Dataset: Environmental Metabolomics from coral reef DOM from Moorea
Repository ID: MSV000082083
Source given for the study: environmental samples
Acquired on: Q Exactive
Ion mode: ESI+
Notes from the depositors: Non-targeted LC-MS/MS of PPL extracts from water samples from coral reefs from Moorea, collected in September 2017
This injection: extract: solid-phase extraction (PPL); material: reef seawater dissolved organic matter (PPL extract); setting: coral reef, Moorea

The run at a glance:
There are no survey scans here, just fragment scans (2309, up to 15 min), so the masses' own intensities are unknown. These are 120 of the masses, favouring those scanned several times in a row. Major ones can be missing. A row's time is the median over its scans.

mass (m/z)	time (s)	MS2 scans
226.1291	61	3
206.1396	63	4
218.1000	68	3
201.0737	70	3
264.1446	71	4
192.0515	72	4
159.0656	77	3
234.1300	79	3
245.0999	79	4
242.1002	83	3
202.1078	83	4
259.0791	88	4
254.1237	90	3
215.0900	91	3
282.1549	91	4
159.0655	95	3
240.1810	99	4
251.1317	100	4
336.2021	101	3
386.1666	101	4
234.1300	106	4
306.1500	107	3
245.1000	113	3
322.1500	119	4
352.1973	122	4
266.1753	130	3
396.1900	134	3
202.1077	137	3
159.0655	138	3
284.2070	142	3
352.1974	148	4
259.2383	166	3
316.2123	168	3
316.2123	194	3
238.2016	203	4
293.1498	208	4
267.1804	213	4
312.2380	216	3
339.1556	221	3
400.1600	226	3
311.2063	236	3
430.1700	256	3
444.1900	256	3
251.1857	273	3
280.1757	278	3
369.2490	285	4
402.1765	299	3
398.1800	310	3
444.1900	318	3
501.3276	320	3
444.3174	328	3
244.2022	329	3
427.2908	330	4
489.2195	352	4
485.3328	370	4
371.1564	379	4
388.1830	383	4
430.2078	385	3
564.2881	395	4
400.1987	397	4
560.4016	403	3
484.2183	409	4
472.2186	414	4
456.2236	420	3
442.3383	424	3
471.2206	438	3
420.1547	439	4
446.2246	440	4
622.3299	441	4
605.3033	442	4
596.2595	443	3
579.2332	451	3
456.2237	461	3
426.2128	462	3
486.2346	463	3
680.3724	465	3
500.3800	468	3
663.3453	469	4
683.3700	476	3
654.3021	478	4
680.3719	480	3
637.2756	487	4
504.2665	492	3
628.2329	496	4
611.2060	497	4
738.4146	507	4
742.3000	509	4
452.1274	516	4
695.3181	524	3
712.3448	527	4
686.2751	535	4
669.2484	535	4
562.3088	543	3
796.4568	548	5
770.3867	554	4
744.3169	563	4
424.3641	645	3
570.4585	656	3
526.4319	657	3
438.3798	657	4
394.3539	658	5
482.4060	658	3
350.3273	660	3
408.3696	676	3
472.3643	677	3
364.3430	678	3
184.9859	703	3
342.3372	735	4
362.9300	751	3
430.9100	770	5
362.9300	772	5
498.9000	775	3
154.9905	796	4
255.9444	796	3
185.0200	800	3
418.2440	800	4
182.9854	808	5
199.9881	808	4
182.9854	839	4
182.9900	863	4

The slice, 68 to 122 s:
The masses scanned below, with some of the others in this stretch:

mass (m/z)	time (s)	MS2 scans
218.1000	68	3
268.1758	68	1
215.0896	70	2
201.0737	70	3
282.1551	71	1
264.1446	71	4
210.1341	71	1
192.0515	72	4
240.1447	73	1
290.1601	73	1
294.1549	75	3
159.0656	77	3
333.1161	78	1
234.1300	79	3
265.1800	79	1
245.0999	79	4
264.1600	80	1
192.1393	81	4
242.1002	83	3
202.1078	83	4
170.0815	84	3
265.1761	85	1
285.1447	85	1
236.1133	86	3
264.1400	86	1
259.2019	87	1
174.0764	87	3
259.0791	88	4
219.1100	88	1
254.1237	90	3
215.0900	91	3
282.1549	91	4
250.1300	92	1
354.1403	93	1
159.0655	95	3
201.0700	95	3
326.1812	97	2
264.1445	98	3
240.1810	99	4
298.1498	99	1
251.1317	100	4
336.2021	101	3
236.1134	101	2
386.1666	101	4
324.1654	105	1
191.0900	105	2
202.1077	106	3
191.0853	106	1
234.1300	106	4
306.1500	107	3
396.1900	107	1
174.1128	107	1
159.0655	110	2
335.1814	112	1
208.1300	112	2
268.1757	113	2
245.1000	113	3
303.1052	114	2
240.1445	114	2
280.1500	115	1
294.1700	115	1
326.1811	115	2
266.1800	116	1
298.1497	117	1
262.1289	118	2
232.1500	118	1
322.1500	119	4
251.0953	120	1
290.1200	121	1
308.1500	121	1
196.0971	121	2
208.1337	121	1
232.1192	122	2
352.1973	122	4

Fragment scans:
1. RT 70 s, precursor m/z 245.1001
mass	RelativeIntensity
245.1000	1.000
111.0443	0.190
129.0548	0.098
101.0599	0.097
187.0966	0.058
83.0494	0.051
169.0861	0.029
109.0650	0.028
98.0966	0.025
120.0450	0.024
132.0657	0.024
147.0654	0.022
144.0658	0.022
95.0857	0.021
Ion formula probably C9H18NaO6+. This scan alone may not settle the call.
Fragment ions:
  m/z 245.1000 C9H18NaO6+ precursor
  m/z 187.0966 C9H15O4+
  m/z 169.0861 C9H13O3+
  m/z 147.0654 C6H11O4+ loss of C3H7NaO2
  m/z 129.0548 C6H9O3+
  m/z 111.0443 C6H7O2+
  m/z 109.0650 C7H9O+
  m/z 101.0599 C5H9O2+ loss of C4H9NaO4
  m/z 95.0857 C7H11+
  m/z 83.0494 C5H7O+

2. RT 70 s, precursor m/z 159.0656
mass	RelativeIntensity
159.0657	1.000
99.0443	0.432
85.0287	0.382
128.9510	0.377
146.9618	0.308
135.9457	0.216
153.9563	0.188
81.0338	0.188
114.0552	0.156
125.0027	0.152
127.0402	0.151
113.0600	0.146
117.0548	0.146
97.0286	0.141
The ion is C7H11O4+. May be an in-source fragment.

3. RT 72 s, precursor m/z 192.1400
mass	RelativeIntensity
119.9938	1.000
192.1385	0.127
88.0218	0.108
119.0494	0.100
Ion formula probably C12H18NO+. Some main peaks are unassigned, so the spectrum may be mixed.

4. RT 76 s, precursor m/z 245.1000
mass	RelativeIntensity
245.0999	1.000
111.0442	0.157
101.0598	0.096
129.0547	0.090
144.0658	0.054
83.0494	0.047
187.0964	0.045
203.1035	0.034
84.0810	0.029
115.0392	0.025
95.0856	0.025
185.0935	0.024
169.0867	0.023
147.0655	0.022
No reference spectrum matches. No formula scored well. Fragments with one fitting formula: 147.0655 C6H11O4+, 101.0598 C5H9O2+, 95.0856 C7H11+, 84.0810 C5H10N+, 83.0494 C5H7O+. Possible markers: 84.0810 (lysine or pipecolate immonium).

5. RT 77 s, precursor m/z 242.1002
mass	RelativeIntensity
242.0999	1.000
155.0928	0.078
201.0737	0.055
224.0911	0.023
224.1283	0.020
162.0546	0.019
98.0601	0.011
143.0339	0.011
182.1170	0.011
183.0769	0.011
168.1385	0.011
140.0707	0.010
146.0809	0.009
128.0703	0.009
Ion formula probably C9H17NNaO5+. This scan alone may not settle the call.
Fragment ions:
  m/z 242.0999 C9H17NNaO5+ precursor
  m/z 201.0737 C7H14NaO5+ loss of C2H3N
  m/z 146.0809 C6H12NO3+ loss of C3H5NaO2
  m/z 143.0339 C6H7O4+
  m/z 140.0707 C7H10NO2+
  m/z 128.0703 C6H10NO2+ loss of C3H7NaO3
  m/z 98.0601 C5H8NO+ loss of C4H9NaO4

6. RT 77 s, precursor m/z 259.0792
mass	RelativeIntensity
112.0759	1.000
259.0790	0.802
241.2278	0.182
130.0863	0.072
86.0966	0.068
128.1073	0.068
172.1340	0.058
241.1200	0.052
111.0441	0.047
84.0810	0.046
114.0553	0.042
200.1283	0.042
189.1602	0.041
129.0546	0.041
Ion formula probably C9H16NaO7+. Another ion of the same compound would help confirm this.

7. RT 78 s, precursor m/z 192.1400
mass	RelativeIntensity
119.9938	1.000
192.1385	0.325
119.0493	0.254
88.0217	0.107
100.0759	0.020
Ion formula probably C12H18NO+. Some main peaks are unassigned, so the spectrum may be mixed.

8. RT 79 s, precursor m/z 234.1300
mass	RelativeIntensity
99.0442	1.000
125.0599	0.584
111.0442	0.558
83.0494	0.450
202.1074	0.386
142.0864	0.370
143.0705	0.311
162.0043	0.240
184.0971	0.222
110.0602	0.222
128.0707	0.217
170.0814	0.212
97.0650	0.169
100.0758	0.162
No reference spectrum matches. No formula scored well.

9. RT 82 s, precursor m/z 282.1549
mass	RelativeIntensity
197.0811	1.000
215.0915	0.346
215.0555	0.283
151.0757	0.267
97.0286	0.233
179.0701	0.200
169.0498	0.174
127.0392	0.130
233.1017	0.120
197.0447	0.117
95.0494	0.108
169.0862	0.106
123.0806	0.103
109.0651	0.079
Ion formula probably C11H24NO7+.
Fragment ions:
  m/z 233.1017 C10H17O6+
  m/z 215.0915 C10H15O5+
  m/z 197.0811 C10H13O4+
  m/z 179.0701 C10H11O3+
  m/z 169.0862 C9H13O3+
  m/z 169.0498 C8H9O4+
  m/z 151.0757 C9H11O2+
  m/z 127.0392 C6H7O3+
  m/z 123.0806 C8H11O+
  m/z 109.0651 C7H9O+
  m/z 97.0286 C5H5O2+
  m/z 95.0494 C6H7O+

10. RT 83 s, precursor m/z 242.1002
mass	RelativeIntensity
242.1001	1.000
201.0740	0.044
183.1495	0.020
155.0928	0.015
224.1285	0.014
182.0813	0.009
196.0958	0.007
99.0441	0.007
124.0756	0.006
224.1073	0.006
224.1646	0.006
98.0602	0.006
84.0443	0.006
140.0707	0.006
Ion formula probably C9H17NNaO5+. This scan alone may not settle the call.
Fragment ions:
  m/z 242.1001 C9H17NNaO5+ precursor
  m/z 201.0740 C7H14NaO5+ loss of C2H3N
  m/z 182.0813 C9H12NO3+
  m/z 140.0707 C7H10NO2+
  m/z 124.0756 C7H10NO+
  m/z 99.0441 C5H7O2+ loss of C4H10NNaO3
  m/z 98.0602 C5H8NO+ loss of C4H9NaO4
  m/z 84.0443 C4H6NO+ loss of C5H11NaO4

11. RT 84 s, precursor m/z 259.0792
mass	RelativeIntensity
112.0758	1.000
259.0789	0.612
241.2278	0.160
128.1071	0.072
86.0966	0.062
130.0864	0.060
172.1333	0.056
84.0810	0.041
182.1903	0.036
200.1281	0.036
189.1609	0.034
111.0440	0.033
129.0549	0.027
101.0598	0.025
The ion is C9H16NaO7+. Another ion of the same compound would help confirm this.

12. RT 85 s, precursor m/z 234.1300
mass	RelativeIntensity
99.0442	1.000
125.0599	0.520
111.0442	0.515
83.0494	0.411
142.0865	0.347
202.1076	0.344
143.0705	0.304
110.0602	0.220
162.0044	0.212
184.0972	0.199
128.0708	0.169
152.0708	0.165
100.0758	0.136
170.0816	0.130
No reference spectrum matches. No formula scored well.

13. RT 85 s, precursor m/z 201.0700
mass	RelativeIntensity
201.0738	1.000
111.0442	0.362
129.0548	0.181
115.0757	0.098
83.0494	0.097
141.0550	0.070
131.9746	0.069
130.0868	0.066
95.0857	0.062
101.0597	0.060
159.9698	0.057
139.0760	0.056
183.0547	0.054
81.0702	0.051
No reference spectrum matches. No formula scored well. Fragments with one fitting formula: 139.0760 C8H11O2+, 115.0757 C6H11O2+, 111.0442 C6H7O2+, 101.0597 C5H9O2+, 95.0857 C7H11+, 83.0494 C5H7O+, 81.0702 C6H9+.

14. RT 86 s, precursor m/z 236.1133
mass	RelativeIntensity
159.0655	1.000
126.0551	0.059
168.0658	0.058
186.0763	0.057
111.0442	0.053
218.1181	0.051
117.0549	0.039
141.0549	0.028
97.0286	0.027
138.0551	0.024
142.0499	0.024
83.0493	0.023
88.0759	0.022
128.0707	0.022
Likely triacetin, CC(=O)OCC(COC(C)=O)OC(C)=O (C9H14O6, [M+NH4]+).
Candidates for C9H14O6 [M+NH4]+, with the chance of each:
  triacetin, CC(=O)OCC(COC(C)=O)OC(C)=O (0.78)
  1,1-diacetyloxypropan-2-yl acetate, CC(=O)OC(C)C(OC(C)=O)OC(C)=O (0.04)
  other (0.18)
Fragment ions:
  m/z 186.0763 C8H12NO4+
  m/z 168.0658 C8H10NO3+
  m/z 159.0655 C7H11O4+ loss of C2H7NO2
  m/z 111.0442 C6H7O2+

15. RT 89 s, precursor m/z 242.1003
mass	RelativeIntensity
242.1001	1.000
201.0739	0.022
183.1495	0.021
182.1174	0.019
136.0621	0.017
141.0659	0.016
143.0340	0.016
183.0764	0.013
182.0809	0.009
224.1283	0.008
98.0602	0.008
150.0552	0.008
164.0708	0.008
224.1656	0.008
Ion formula probably C9H17NNaO5+. This scan alone may not settle the call.

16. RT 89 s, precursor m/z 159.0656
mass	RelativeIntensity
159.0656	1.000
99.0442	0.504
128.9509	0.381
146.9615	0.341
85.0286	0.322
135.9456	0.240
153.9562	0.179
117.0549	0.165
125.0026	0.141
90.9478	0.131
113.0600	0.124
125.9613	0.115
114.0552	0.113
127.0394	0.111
C7H11O4+; most likely C7H10O4 as [M+H]+. No structure assigned.

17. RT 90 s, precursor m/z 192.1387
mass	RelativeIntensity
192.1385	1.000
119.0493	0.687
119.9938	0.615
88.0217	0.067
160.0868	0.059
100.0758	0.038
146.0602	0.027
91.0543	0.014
Ion formula probably C12H18NO+. This scan alone may not settle the call.
Fragment ions:
  m/z 192.1385 C12H18NO+ precursor
  m/z 119.0493 C8H7O+ loss of C4H11N
  m/z 100.0758 C5H10NO+ loss of C7H8

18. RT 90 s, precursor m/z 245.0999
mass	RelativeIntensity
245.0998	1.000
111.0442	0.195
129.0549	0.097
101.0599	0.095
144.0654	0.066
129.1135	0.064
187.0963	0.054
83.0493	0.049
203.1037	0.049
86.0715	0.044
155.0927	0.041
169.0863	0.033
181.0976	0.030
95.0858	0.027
C9H18NaO6+; most likely C9H18O6 as [M+Na]+. No structure assigned. This scan alone may not settle the call.
Fragment ions:
  m/z 245.0998 C9H18NaO6+ precursor
  m/z 187.0963 C9H15O4+
  m/z 169.0863 C9H13O3+
  m/z 129.0549 C6H9O3+
  m/z 111.0442 C6H7O2+
  m/z 101.0599 C5H9O2+ loss of C4H9NaO4
  m/z 95.0858 C7H11+
  m/z 83.0493 C5H7O+

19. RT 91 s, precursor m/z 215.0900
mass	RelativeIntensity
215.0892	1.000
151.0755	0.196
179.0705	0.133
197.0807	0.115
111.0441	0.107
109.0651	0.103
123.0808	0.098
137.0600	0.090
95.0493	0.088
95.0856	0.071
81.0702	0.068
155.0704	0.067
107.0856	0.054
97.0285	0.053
Ion formula probably C8H16NaO5+. This scan alone may not settle the call.
Fragment ions:
  m/z 215.0892 C8H16NaO5+ precursor
  m/z 155.0704 C8H11O3+
  m/z 137.0600 C8H9O2+
  m/z 123.0808 C8H11O+
  m/z 111.0441 C6H7O2+
  m/z 109.0651 C7H9O+
  m/z 107.0856 C8H11+
  m/z 97.0285 C5H5O2+
  m/z 95.0856 C7H11+
  m/z 95.0493 C6H7O+
  m/z 81.0702 C6H9+

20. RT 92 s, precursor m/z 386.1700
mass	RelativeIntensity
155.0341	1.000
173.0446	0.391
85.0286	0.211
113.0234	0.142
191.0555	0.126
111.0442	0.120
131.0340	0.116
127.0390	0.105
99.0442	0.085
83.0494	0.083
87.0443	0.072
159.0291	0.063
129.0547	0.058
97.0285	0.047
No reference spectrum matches. No formula scored well. Fragments with one fitting formula: 159.0291 C6H7O5+, 129.0547 C6H9O3+, 127.0390 C6H7O3+, 113.0234 C5H5O3+, 111.0442 C6H7O2+, 99.0442 C5H7O2+, 87.0443 C4H7O2+, 85.0286 C4H5O2+, 83.0494 C5H7O+.

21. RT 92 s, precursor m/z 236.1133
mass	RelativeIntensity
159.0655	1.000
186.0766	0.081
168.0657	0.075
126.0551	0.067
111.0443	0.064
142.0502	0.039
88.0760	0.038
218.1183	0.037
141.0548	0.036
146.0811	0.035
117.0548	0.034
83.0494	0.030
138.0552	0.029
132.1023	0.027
Likely triacetin, CC(=O)OCC(COC(C)=O)OC(C)=O (C9H14O6, [M+NH4]+).
Candidates for C9H14O6 [M+NH4]+, with the chance of each:
  triacetin, CC(=O)OCC(COC(C)=O)OC(C)=O (0.76)
  1,1-diacetyloxypropan-2-yl acetate, CC(=O)OC(C)C(OC(C)=O)OC(C)=O (0.04)
  other (0.20)
Fragment ions:
  m/z 186.0766 C8H12NO4+
  m/z 168.0657 C8H10NO3+
  m/z 159.0655 C7H11O4+ loss of C2H7NO2
  m/z 111.0443 C6H7O2+

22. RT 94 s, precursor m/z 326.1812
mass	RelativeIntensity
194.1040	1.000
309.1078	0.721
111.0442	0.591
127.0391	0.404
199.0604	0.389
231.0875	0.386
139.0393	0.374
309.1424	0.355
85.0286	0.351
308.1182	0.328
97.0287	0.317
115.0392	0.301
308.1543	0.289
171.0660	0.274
Ion formula probably C13H28NO8+. Another ion of the same compound would help confirm this.

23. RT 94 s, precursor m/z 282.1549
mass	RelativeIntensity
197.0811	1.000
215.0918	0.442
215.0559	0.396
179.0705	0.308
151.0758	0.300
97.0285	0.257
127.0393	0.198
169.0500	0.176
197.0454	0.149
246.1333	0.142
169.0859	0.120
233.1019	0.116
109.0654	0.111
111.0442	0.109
Ion formula probably C11H24NO7+.
Fragment ions:
  m/z 246.1333 C11H20NO5+ loss of 2 H2O
  m/z 233.1019 C10H17O6+
  m/z 215.0918 C10H15O5+
  m/z 197.0811 C10H13O4+
  m/z 179.0705 C10H11O3+
  m/z 169.0859 C9H13O3+
  m/z 169.0500 C8H9O4+
  m/z 151.0758 C9H11O2+
  m/z 127.0393 C6H7O3+
  m/z 111.0442 C6H7O2+
  m/z 109.0654 C7H9O+
  m/z 97.0285 C5H5O2+

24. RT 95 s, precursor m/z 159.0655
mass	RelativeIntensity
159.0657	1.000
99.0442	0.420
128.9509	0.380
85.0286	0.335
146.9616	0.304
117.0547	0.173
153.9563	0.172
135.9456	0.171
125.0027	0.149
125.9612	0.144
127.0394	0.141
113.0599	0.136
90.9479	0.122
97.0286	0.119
C7H11O4+; most likely C7H10O4 as [M+H]+. No structure assigned.

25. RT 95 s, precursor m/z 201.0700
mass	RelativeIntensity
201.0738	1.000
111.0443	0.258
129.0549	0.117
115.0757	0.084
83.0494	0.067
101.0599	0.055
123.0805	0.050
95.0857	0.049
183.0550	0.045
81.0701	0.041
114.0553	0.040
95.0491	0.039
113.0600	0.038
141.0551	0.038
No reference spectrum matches. No formula scored well. Fragments with one fitting formula: 123.0805 C8H11O+, 115.0757 C6H11O2+, 114.0553 C5H8NO2+, 113.0600 C6H9O2+, 111.0443 C6H7O2+, 101.0599 C5H9O2+, 95.0857 C7H11+, 83.0494 C5H7O+, 81.0701 C6H9+.

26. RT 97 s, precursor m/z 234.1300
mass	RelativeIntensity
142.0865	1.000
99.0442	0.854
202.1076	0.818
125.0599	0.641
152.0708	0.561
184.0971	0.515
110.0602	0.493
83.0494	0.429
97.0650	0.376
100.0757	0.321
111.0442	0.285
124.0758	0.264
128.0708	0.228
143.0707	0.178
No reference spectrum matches. No formula scored well.

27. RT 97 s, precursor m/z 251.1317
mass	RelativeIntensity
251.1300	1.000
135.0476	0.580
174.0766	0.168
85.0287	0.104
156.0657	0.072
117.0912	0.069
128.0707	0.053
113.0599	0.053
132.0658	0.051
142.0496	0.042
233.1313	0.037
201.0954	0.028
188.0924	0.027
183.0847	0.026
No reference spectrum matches. Tentative formulas, best first: C11H23O4S+, score 0.26. Fragments with one fitting formula: 117.0912 C6H13O2+.

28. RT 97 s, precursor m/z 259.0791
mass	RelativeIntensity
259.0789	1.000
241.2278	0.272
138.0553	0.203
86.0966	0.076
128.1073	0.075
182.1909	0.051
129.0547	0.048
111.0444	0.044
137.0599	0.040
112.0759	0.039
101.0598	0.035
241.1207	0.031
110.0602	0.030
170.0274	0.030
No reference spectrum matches. No formula scored well. Fragments with one fitting formula: 138.0553 C7H8NO2+, 129.0547 C6H9O3+, 112.0759 C6H10NO+, 110.0602 C6H8NO+, 101.0598 C5H9O2+.

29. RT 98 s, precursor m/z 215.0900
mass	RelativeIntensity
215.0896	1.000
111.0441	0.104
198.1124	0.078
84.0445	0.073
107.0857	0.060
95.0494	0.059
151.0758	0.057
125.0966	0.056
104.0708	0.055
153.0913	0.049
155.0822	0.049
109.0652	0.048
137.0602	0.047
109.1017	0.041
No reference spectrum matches. No formula scored well. Fragments with one fitting formula: 137.0602 C8H9O2+, 125.0966 C8H13O+, 111.0441 C6H7O2+, 109.1017 C8H13+, 109.0652 C7H9O+, 107.0857 C8H11+, 104.0708 C4H10NO2+, 95.0494 C6H7O+, 84.0445 C4H6NO+. Possible markers: 84.0445 (glutamate or glutamine fragment).

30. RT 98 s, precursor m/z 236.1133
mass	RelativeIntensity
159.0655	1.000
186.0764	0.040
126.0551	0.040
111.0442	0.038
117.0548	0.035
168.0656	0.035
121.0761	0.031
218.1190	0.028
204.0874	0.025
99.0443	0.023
Likely triacetin, CC(=O)OCC(COC(C)=O)OC(C)=O (C9H14O6, [M+NH4]+).
Candidates for C9H14O6 [M+NH4]+, with the chance of each:
  triacetin, CC(=O)OCC(COC(C)=O)OC(C)=O (0.79)
  1,1-diacetyloxypropan-2-yl acetate, CC(=O)OC(C)C(OC(C)=O)OC(C)=O (0.04)
  other (0.17)
Fragment ions:
  m/z 186.0764 C8H12NO4+
  m/z 159.0655 C7H11O4+ loss of C2H7NO2

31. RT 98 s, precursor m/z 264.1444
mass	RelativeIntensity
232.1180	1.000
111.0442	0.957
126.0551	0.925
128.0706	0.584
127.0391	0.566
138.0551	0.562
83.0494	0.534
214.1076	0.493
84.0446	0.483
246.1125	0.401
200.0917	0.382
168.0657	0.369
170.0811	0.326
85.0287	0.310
C11H22NO6+; most likely C11H21NO6 as [M+H]+. No structure assigned. Class: Organooxygen compounds.
Fragment ions:
  m/z 232.1180 C10H18NO5+ loss of CH4O
  m/z 214.1076 C10H16NO4+
  m/z 200.0917 C9H14NO4+
  m/z 170.0811 C8H12NO3+
  m/z 168.0657 C8H10NO3+
  m/z 138.0551 C7H8NO2+
  m/z 128.0706 C6H10NO2+ loss of C5H12O4
  m/z 127.0391 C6H7O3+
  m/z 126.0551 C6H8NO2+
  m/z 111.0442 C6H7O2+
  m/z 85.0287 C4H5O2+ loss of C7H17NO4
  m/z 84.0446 C4H6NO+ loss of C7H16O5
  m/z 83.0494 C5H7O+ loss of C6H15NO5

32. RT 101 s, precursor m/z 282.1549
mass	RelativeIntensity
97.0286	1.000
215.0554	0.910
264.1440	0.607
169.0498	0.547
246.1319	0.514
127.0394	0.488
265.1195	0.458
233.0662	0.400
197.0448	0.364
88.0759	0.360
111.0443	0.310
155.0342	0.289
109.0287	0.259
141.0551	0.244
Ion formula probably C11H24NO7+. This scan alone may not settle the call.
Fragment ions:
  m/z 264.1440 C11H22NO6+ loss of H2O
  m/z 169.0498 C8H9O4+
  m/z 155.0342 C7H7O4+
  m/z 141.0551 C7H9O3+
  m/z 127.0394 C6H7O3+
  m/z 111.0443 C6H7O2+
  m/z 109.0287 C6H5O2+
  m/z 97.0286 C5H5O2+

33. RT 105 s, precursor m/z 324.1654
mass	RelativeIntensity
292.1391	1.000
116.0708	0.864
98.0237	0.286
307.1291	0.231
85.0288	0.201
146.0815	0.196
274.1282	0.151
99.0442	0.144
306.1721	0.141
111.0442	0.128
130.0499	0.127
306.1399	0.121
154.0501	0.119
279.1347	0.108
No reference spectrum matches. Tentative formulas, best first: C13H26NO8+, score 0.61. Assuming C13H26NO8+: fragment formulas: 292.1391 C12H22NO7+, 274.1282 C12H20NO6+, 154.0501 C7H8NO3+, 111.0442 C6H7O2+, 99.0442 C5H7O2+, 85.0288 C4H5O2+. Mass differences fit CH4O to 292.1391.

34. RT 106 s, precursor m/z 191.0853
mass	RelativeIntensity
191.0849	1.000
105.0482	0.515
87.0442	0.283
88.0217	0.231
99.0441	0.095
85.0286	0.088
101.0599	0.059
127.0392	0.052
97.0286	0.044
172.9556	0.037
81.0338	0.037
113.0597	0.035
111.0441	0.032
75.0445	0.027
C7H15N2O2S+; most likely C7H14N2O2S as [M+H]+. No structure assigned.
Fragment ions:
  m/z 191.0849 C7H15N2O2S+ precursor
  m/z 113.0597 C6H9O2+ loss of CH6N2S
  m/z 111.0441 C6H7O2+
  m/z 105.0482 C3H9N2S+ loss of C4H6O2
  m/z 101.0599 C5H9O2+ loss of C2H6N2S
  m/z 99.0441 C5H7O2+ loss of C2H8N2S
  m/z 97.0286 C5H5O2+
  m/z 88.0217 C3H6NS+ loss of C4H9NO2
  m/z 87.0442 C4H7O2+ loss of C3H8N2S
  m/z 85.0286 C4H5O2+ loss of C3H10N2S
  m/z 81.0338 C5H5O+
  m/z 75.0445 C3H7O2+ loss of C4H8N2S

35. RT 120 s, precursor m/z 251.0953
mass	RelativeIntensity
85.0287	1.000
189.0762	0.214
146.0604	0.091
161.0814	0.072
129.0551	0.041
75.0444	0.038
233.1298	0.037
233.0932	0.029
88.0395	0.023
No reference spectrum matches. Tentative formulas, best first: C10H19O5S+, score 0.78. If right, neutral C10H18O5S, [M+H]+. Assuming C10H19O5S+: assigned ions: 189.0762 C8H13O5+, 161.0814 C7H13O4+, 129.0551 C6H9O3+, 85.0287 C4H5O2+.

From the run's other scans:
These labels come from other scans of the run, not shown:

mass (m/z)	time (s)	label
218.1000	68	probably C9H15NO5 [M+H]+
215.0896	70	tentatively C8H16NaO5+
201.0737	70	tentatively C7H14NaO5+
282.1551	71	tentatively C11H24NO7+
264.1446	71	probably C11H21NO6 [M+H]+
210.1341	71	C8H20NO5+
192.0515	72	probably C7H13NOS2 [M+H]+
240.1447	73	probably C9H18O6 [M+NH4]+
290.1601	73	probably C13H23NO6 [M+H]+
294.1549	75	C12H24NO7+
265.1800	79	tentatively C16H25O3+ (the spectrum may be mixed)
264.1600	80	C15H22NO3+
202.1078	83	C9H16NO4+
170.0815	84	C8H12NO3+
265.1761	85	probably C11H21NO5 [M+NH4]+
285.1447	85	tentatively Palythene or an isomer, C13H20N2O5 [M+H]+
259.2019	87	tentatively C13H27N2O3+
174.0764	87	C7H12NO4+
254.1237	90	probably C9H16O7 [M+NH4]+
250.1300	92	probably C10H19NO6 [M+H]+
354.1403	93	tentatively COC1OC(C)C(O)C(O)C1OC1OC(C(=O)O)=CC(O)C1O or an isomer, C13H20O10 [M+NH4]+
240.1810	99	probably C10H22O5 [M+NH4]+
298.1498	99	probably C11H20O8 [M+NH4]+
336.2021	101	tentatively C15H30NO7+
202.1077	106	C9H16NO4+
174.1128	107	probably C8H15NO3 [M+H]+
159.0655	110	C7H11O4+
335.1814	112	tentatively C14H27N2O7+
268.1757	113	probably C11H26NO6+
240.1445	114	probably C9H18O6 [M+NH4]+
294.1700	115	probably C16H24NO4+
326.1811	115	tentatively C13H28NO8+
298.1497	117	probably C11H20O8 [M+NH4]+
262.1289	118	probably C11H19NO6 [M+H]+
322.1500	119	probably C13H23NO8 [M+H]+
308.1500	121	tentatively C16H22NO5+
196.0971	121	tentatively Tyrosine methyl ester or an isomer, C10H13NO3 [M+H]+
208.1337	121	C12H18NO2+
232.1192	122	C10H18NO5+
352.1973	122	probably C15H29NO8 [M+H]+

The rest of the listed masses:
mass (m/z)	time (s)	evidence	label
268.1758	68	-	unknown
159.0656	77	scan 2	probably C7H11O4+
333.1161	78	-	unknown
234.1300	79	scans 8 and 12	unknown
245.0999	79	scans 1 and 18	probably C9H18O6 [M+Na]+
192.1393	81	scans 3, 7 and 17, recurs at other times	tentatively C12H18NO+ (the spectrum may be mixed) (perhaps background, or a peak's tail)
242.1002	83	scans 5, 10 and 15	tentatively C9H17NNaO5+
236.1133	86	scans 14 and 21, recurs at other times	likely triacetin, C9H14O6 [M+NH4]+ (perhaps background, or a peak's tail)
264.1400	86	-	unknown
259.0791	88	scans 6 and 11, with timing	probably [M+Na]+ of the molecule that gives 254.1237 (C9H16O7)
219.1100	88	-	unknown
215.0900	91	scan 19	tentatively C8H16NaO5+
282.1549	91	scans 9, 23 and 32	tentatively C11H24NO7+
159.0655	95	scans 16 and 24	probably C7H10O4 [M+H]+
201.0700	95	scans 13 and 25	unknown
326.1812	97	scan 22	tentatively C13H28NO8+
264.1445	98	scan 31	probably C11H21NO6 [M+H]+
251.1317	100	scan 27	unknown
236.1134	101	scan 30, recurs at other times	likely triacetin, C9H14O6 [M+NH4]+ (perhaps background, or a peak's tail)
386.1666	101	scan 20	unknown
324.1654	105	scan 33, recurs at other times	unknown (perhaps background, or a peak's tail)
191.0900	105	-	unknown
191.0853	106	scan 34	probably C7H14N2O2S [M+H]+
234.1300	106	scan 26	unknown
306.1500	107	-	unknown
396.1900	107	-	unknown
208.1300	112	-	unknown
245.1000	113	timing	probably [M+Na]+ of the molecule that gives 240.1445 (C9H18O6)
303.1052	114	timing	probably [M+Na]+ of the molecule that gives 298.1497 (C11H20O8)
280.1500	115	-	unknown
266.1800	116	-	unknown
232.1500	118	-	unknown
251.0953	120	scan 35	unknown
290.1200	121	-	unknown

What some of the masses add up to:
- At 90 s, 2 masses probably come from one molecule, C9H16O7: 254.1237 [M+NH4]+ and 259.0791 [M+Na]+.
- At 114 s, 2 masses probably come from one molecule, C9H18O6: 240.1445 [M+NH4]+ and 245.1000 [M+Na]+.
- At 117 s, 2 masses probably come from one molecule, C11H20O8: 298.1497 [M+NH4]+ and 303.1052 [M+Na]+.